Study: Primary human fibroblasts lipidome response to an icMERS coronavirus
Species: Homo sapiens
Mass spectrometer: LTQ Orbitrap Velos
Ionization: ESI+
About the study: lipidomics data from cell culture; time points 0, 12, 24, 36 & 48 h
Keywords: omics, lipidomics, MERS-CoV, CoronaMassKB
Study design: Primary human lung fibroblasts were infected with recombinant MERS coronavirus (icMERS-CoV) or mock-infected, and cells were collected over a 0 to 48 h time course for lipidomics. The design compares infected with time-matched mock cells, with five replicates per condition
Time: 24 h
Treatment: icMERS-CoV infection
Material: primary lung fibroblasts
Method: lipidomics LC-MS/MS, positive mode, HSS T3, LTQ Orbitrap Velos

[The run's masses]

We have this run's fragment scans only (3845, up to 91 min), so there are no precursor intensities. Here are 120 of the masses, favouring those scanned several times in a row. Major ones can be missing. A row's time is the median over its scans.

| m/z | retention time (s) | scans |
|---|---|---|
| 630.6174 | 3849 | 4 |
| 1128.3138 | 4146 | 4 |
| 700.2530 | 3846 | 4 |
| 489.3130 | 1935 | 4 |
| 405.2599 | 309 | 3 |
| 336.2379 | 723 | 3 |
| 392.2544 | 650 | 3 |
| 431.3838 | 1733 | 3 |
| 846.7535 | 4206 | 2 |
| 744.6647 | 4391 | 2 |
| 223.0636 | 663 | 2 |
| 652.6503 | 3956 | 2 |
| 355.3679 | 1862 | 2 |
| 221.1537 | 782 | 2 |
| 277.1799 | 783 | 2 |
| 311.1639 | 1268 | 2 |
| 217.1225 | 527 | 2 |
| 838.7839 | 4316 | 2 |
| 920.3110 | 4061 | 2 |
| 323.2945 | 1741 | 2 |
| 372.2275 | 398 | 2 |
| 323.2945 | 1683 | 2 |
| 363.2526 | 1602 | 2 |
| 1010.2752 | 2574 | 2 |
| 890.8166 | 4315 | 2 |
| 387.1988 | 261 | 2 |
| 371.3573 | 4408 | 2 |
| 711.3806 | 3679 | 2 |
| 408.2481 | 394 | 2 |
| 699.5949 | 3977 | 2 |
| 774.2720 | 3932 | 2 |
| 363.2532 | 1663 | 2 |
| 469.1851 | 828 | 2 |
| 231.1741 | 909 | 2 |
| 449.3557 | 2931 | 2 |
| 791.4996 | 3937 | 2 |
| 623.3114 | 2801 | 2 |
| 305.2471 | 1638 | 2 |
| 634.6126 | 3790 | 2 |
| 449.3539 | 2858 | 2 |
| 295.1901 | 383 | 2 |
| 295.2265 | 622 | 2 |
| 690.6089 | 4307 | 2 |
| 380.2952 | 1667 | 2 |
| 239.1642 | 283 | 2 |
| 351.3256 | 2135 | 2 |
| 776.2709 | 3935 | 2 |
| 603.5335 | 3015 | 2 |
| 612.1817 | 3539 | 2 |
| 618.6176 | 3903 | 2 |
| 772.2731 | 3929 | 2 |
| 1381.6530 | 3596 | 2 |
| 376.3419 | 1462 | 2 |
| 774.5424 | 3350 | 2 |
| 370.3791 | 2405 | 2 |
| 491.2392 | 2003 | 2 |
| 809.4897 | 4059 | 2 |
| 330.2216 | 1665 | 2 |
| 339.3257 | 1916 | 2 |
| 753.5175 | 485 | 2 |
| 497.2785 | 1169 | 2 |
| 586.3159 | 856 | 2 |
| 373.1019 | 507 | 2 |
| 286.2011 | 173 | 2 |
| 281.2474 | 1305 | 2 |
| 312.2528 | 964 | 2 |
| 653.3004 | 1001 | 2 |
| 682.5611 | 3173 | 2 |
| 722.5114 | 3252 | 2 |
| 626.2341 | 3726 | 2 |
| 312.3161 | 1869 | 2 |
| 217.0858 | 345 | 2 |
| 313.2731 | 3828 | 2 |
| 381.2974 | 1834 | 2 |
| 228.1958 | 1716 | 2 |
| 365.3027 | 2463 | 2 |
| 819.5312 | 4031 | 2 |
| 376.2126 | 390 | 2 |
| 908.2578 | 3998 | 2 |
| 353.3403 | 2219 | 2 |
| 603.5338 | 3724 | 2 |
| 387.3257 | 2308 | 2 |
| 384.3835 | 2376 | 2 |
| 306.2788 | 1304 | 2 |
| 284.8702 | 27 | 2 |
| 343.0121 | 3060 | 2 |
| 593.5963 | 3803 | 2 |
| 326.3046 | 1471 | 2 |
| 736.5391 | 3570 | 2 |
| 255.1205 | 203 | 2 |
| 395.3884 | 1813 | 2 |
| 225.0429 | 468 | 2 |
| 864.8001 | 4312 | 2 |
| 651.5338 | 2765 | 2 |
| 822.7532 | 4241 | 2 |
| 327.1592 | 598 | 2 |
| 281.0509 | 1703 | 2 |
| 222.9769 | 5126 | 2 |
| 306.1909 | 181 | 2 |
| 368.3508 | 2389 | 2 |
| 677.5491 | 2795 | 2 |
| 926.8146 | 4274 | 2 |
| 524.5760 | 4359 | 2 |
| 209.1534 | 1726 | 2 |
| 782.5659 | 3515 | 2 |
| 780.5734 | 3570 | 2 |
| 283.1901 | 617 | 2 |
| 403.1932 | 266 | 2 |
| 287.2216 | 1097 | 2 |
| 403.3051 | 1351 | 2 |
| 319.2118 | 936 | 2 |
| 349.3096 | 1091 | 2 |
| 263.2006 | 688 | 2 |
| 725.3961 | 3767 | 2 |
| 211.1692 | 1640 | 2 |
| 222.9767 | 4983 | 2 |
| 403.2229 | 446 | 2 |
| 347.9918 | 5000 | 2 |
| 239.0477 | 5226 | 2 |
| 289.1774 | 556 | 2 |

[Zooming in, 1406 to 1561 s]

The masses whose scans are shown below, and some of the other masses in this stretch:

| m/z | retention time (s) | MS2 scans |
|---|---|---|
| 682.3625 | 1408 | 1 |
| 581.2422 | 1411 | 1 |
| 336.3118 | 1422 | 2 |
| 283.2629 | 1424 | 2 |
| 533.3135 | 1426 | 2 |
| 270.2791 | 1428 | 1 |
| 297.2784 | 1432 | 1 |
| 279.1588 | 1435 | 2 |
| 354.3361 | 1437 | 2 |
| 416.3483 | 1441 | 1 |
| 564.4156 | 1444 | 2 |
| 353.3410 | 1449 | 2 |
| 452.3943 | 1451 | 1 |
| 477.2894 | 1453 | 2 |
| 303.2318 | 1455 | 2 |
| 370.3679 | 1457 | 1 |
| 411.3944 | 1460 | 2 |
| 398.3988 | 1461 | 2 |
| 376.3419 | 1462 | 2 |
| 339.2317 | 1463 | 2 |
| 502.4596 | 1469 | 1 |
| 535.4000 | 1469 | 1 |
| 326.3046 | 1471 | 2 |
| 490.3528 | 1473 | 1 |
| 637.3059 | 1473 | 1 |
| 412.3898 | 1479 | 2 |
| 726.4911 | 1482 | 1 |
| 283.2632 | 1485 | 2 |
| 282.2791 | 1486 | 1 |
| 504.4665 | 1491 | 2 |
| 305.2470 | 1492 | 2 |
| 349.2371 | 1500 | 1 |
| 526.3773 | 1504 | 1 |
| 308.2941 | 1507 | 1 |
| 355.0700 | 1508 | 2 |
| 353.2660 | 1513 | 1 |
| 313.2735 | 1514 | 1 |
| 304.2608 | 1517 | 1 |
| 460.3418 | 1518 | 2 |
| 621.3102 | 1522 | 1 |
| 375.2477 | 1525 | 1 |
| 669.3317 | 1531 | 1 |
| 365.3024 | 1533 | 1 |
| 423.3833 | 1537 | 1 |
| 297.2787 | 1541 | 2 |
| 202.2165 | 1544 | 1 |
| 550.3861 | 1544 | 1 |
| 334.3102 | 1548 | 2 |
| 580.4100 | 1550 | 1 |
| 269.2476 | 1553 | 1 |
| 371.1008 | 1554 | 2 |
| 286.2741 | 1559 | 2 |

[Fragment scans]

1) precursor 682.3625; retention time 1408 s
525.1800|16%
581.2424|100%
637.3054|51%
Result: Precursor loses C2H7N to 637.3054. Candidate ion formulas, none certain: C31H56NO15+, score 0.67. Under C31H56NO15+: fragments: 637.3054 C29H49O15+, 581.2424 C25H41O15+, 525.1800 C21H33O15+.

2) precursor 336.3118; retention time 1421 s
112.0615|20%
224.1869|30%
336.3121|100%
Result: Tentatively CC(C)(C)CC(C)(C)Nc1ncnc(NC(C)(C)CC(C)(C)C)n1 (C19H37N5, [M+H]+). Likely class: Triazines.
Assigned peaks: 336.3121: C19H38N5+ (precursor); 224.1869: C11H22N5+ (C8H16 lost)
Structure candidates for C19H37N5 [M+H]+, most likely first: CC(C)(C)CC(C)(C)Nc1ncnc(NC(C)(C)CC(C)(C)C)n1 0.51; 2-N,4-N-bis(2-ethylhexyl)-1,3,5-triazine-2,4-diamine, CCCCC(CC)CNc1ncnc(NCC(CC)CCCC)n1 0.06; CCC(C)(C)C(C)(C)Nc1ncnc(NC(C)(C)C(C)(C)CC)n1 0.03; other 0.40

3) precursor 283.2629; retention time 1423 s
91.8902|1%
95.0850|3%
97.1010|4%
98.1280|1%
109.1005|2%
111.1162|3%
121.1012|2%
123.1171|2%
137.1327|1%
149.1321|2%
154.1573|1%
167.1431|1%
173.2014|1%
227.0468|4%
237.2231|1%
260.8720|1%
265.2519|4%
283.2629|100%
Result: Ion formula C18H35O2+; adduct and structure open.
Assigned peaks: 283.2629: C18H35O2+ (precursor); 265.2519: C18H33O+ (H2O lost); 167.1431: C11H19O+ (C7H16O lost); 149.1321: C11H17+; 137.1327: C10H17+ (C8H18O2 lost); 123.1171: C9H15+ (C9H20O2 lost); 121.1012: C9H13+; 111.1162: C8H15+ (C10H20O2 lost); 109.1005: C8H13+ (C10H22O2 lost); 97.1010: C7H13+ (C11H22O2 lost); 95.0850: C7H11+ (C11H24O2 lost)

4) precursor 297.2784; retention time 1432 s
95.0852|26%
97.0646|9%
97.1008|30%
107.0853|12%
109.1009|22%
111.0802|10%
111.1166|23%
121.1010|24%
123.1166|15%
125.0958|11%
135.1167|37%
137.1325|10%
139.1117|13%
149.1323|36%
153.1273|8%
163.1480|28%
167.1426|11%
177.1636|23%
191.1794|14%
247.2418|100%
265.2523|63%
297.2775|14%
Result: C19H37O2+; most likely C19H36O2 as [M+H]+. No structure assigned. Likely class: Fatty Acyls.
Assigned peaks: 297.2775: C19H37O2+ (precursor); 265.2523: C18H33O+ (CH4O lost); 247.2418: C18H31+; 167.1426: C11H19O+ (C8H18O lost); 163.1480: C12H19+; 153.1273: C10H17O+ (C9H20O lost); 149.1323: C11H17+; 139.1117: C9H15O+ (C10H22O lost); 137.1325: C10H17+ (C9H20O2 lost); 135.1167: C10H15+; 125.0958: C8H13O+ (C11H24O lost); 123.1166: C9H15+ (C10H22O2 lost); 121.1010: C9H13+; 111.1166: C8H15+ (C11H22O2 lost); 111.0802: C7H11O+ (C12H26O lost); 109.1009: C8H13+ (C11H24O2 lost); 107.0853: C8H11+; 97.1008: C7H13+; 97.0646: C6H9O+; 95.0852: C7H11+

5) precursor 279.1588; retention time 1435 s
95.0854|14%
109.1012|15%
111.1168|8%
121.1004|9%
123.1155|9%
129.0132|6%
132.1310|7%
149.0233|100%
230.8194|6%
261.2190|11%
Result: C16H23O4+; most likely C16H22O4 as [M+H]+. No structure assigned. Likely class: Benzene and substituted derivatives.
Assigned peaks: 149.0233: C8H5O3+ (C8H18O lost); 121.1004: C9H13+ (C7H10O4 lost); 111.1168: C8H15+ (C8H8O4 lost); 109.1012: C8H13+ (C8H10O4 lost); 95.0854: C7H11+ (C9H12O4 lost)

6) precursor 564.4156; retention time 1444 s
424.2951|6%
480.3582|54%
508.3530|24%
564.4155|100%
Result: Ion formula probably C35H54N3O3+.
Assigned peaks: 564.4155: C35H54N3O3+ (precursor); 508.3530: C31H46N3O3+ (C4H8 lost); 480.3582: C30H46N3O2+ (C5H8O lost); 424.2951: C26H38N3O2+ (C9H16O lost)

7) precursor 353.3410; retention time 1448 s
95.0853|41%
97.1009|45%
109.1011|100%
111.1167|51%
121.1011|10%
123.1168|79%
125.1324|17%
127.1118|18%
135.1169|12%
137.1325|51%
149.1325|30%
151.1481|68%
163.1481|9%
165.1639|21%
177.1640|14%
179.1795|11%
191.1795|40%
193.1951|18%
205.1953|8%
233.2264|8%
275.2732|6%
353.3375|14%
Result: C23H45O2+; most likely C23H44O2 as [M+H]+. No structure assigned.
Assigned peaks: 353.3375: C23H45O2+ (precursor); 275.2732: C20H35+; 193.1951: C14H25+ (C9H20O2 lost); 191.1795: C14H23+; 179.1795: C13H23+ (C10H22O2 lost); 177.1640: C13H21+; 165.1639: C12H21+ (C11H24O2 lost); 163.1481: C12H19+; 151.1481: C11H19+; 149.1325: C11H17+; 137.1325: C10H17+; 135.1169: C10H15+; 127.1118: C8H15O+; 125.1324: C9H17+; 123.1168: C9H15+; 121.1011: C9H13+; 111.1167: C8H15+; 109.1011: C8H13+; 97.1009: C7H13+; 95.0853: C7H11+

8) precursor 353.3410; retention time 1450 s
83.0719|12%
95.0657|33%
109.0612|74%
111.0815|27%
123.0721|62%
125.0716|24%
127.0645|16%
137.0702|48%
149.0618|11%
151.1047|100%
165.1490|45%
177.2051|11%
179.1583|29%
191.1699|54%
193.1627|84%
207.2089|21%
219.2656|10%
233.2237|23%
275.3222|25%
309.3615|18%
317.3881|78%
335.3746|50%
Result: Ion formula probably C23H45O2+. A better scan would help confirm this. Much of the strong signal is not assigned to this ion.

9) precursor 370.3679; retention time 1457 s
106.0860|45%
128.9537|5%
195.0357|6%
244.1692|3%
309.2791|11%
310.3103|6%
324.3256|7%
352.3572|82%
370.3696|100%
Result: Ion formula C23H48NO2+; adduct and structure open.
Assigned peaks: 370.3696: C23H48NO2+ (precursor); 352.3572: C23H46NO+ (H2O lost); 324.3256: C21H42NO+ (C2H6O lost); 310.3103: C20H40NO+ (C3H8O lost); 106.0860: C4H12NO2+

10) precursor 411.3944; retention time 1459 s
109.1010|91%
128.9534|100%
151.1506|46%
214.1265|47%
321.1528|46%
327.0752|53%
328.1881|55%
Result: Ion formula probably C25H51N2O2+. A better scan would help confirm this.

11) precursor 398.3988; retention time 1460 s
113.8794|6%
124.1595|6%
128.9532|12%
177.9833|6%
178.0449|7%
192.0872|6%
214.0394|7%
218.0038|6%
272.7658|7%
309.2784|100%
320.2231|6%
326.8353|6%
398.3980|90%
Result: Ion formula probably C25H52NO2+. A better scan would help confirm this.

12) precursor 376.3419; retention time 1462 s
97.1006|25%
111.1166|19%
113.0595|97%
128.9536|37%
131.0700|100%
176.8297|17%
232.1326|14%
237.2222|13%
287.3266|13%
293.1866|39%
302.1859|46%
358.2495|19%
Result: Small ions: 131.0700 C6H11O3+, 113.0595 C6H9O2+, 111.1166 C8H15+, 97.1006 C7H13+.

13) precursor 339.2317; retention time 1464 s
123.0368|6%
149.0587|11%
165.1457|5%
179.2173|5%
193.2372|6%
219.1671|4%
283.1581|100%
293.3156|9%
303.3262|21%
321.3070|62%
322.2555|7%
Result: Ion formula C23H31O2+; adduct and structure open. A better scan would help confirm this. Much of the strong signal is not assigned to this ion.

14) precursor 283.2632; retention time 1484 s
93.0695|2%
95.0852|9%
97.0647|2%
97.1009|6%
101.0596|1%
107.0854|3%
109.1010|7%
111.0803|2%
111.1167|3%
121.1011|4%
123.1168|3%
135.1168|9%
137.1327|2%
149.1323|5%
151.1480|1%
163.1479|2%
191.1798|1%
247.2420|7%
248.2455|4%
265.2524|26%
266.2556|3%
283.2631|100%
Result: C18H35O2+; most likely C18H34O2 as [M+H]+. No structure assigned.
Assigned peaks: 283.2631: C18H35O2+ (precursor); 265.2524: C18H33O+ (H2O lost); 247.2420: C18H31+ (2 H2O lost); 151.1480: C11H19+ (C7H16O2 lost); 149.1323: C11H17+; 137.1327: C10H17+ (C8H18O2 lost); 135.1168: C10H15+; 123.1168: C9H15+ (C9H20O2 lost); 121.1011: C9H13+; 111.1167: C8H15+ (C10H20O2 lost); 111.0803: C7H11O+ (C11H24O lost); 109.1010: C8H13+ (C10H22O2 lost); 107.0854: C8H11+; 101.0596: C5H9O2+ (C13H26 lost); 97.1009: C7H13+ (C11H22O2 lost); 97.0647: C6H9O+ (C12H26O lost); 95.0852: C7H11+ (C11H24O2 lost); 93.0695: C7H9+

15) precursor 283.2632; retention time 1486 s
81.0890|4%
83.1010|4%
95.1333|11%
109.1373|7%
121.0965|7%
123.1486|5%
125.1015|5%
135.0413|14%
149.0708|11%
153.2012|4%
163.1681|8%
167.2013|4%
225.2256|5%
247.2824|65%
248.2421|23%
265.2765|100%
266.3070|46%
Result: Ion formula probably C18H35O2+. Much of the strong signal is not assigned to this ion.

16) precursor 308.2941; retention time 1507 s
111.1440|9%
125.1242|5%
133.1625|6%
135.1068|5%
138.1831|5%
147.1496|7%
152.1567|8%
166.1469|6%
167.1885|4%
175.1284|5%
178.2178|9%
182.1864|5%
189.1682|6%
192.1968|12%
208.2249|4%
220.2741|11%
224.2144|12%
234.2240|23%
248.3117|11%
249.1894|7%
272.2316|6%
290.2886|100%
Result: Ion formula probably C20H38NO+. Much of the strong signal is not assigned to this ion.

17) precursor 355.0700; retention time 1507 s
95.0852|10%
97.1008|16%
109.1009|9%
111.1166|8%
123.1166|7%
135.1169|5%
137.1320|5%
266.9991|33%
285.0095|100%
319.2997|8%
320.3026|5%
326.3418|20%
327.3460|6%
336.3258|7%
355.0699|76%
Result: Likely siloxane background ion.

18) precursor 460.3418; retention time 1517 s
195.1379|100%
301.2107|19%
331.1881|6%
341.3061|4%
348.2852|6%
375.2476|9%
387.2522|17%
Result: Ion formula probably C28H46NO4+. A better scan would help confirm this.
Assigned peaks: 387.2522: C24H35O4+ (C4H11N lost); 341.3061: C21H41O3+ (C7H5NO lost); 195.1379: C12H19O2+
Structure candidates for C28H42O4 [M+NH4]+, most likely first: CC(C)(C)c1cc(OOc2cc(C(C)(C)C)c(O)c(C(C)(C)C)c2)cc(C(C)(C)C)c1O 0.17; other 0.83

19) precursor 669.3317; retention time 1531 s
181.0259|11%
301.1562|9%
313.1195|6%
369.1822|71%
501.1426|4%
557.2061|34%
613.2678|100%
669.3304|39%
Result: Precursor loses C4H8 to 613.2678. Candidate ion formulas, none certain: C41H46N2NaO5+, score 0.15.

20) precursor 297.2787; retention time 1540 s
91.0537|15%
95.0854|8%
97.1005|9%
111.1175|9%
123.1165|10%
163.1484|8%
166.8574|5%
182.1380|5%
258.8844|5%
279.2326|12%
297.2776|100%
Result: Ion formula probably C19H37O2+.
Assigned peaks: 297.2776: C19H37O2+ (precursor); 163.1484: C12H19+; 123.1165: C9H15+ (C10H22O2 lost); 111.1175: C8H15+ (C11H22O2 lost); 97.1005: C7H13+; 95.0854: C7H11+; 91.0537: C7H7+
Structure candidates for C19H36O2 [M+H]+, most likely first: 11Z-Heptadecenyl acetate, CCCCCC=CCCCCCCCCCCOC(C)=O 0.12; other 0.88

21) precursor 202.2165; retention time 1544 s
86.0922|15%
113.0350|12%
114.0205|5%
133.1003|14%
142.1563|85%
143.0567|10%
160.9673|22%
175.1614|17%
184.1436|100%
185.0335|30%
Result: Ion formula probably C12H28NO+. Much of the strong signal is not assigned to this ion.

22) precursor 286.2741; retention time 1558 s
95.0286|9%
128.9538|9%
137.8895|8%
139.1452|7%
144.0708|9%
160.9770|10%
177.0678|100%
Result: Ion formula probably C17H36NO2+.

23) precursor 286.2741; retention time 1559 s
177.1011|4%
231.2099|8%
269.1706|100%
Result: Ion formula probably C17H36NO2+. Much of the strong signal is not assigned to this ion.

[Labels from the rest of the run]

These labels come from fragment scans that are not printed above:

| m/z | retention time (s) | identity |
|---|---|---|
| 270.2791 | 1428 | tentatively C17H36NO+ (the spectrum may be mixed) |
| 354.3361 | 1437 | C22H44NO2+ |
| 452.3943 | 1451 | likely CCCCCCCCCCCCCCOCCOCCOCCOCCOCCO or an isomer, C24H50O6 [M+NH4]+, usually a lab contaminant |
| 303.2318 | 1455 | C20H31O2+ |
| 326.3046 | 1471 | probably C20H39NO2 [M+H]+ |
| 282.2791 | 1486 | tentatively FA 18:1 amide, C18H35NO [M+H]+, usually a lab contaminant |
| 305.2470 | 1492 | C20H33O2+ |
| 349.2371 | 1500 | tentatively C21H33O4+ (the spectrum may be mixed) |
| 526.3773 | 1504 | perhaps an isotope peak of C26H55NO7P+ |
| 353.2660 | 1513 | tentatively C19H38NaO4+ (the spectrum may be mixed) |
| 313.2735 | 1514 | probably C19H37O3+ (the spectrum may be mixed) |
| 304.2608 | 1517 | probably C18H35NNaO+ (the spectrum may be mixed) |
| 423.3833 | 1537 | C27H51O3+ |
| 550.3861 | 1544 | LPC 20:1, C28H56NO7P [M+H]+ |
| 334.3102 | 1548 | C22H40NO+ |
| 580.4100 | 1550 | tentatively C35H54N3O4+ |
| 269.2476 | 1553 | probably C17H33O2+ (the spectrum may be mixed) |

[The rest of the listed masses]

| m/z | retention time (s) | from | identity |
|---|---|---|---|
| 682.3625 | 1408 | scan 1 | unlabelled |
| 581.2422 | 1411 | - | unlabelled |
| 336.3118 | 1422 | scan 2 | tentatively CC(C)(C)CC(C)(C)Nc1ncnc(NC(C)(C)CC(C)(C)C)n1, C19H37N5 [M+H]+, usually a lab contaminant |
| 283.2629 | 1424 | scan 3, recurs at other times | C18H35O2+ (perhaps background, or a peak's tail) |
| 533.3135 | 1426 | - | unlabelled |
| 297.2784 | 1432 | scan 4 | probably C19H36O2 [M+H]+ |
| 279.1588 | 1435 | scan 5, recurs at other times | probably C16H22O4 [M+H]+ (perhaps background, or a peak's tail) |
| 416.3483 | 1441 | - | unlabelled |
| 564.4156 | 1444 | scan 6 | tentatively C35H54N3O3+ |
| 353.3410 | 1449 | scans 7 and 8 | probably C23H44O2 [M+H]+ |
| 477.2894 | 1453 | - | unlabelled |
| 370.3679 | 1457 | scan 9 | C23H48NO2+ |
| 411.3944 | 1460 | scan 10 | tentatively C25H51N2O2+ |
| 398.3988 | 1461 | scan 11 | tentatively C25H52NO2+ |
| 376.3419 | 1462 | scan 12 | unlabelled |
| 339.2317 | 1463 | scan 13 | probably C23H31O2+ (the spectrum may be mixed) |
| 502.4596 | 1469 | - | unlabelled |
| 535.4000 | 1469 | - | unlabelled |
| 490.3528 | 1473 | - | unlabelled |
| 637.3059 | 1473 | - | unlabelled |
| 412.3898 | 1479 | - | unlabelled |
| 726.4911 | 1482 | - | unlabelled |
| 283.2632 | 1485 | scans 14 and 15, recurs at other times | probably C18H34O2 [M+H]+ (perhaps background, or a peak's tail) |
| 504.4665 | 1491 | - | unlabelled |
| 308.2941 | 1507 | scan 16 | tentatively C20H38NO+ (the spectrum may be mixed) |
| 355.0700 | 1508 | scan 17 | probably a siloxane background ion |
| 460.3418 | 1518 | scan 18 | tentatively C28H46NO4+ |
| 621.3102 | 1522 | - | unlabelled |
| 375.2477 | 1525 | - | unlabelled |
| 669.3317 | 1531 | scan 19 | unlabelled |
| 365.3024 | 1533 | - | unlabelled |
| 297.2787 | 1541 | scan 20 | tentatively C19H37O2+ |
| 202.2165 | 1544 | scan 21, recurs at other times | tentatively C12H28NO+ (the spectrum may be mixed) (perhaps background, or a peak's tail) |
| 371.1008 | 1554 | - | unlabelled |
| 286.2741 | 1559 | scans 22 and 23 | tentatively C17H36NO2+ |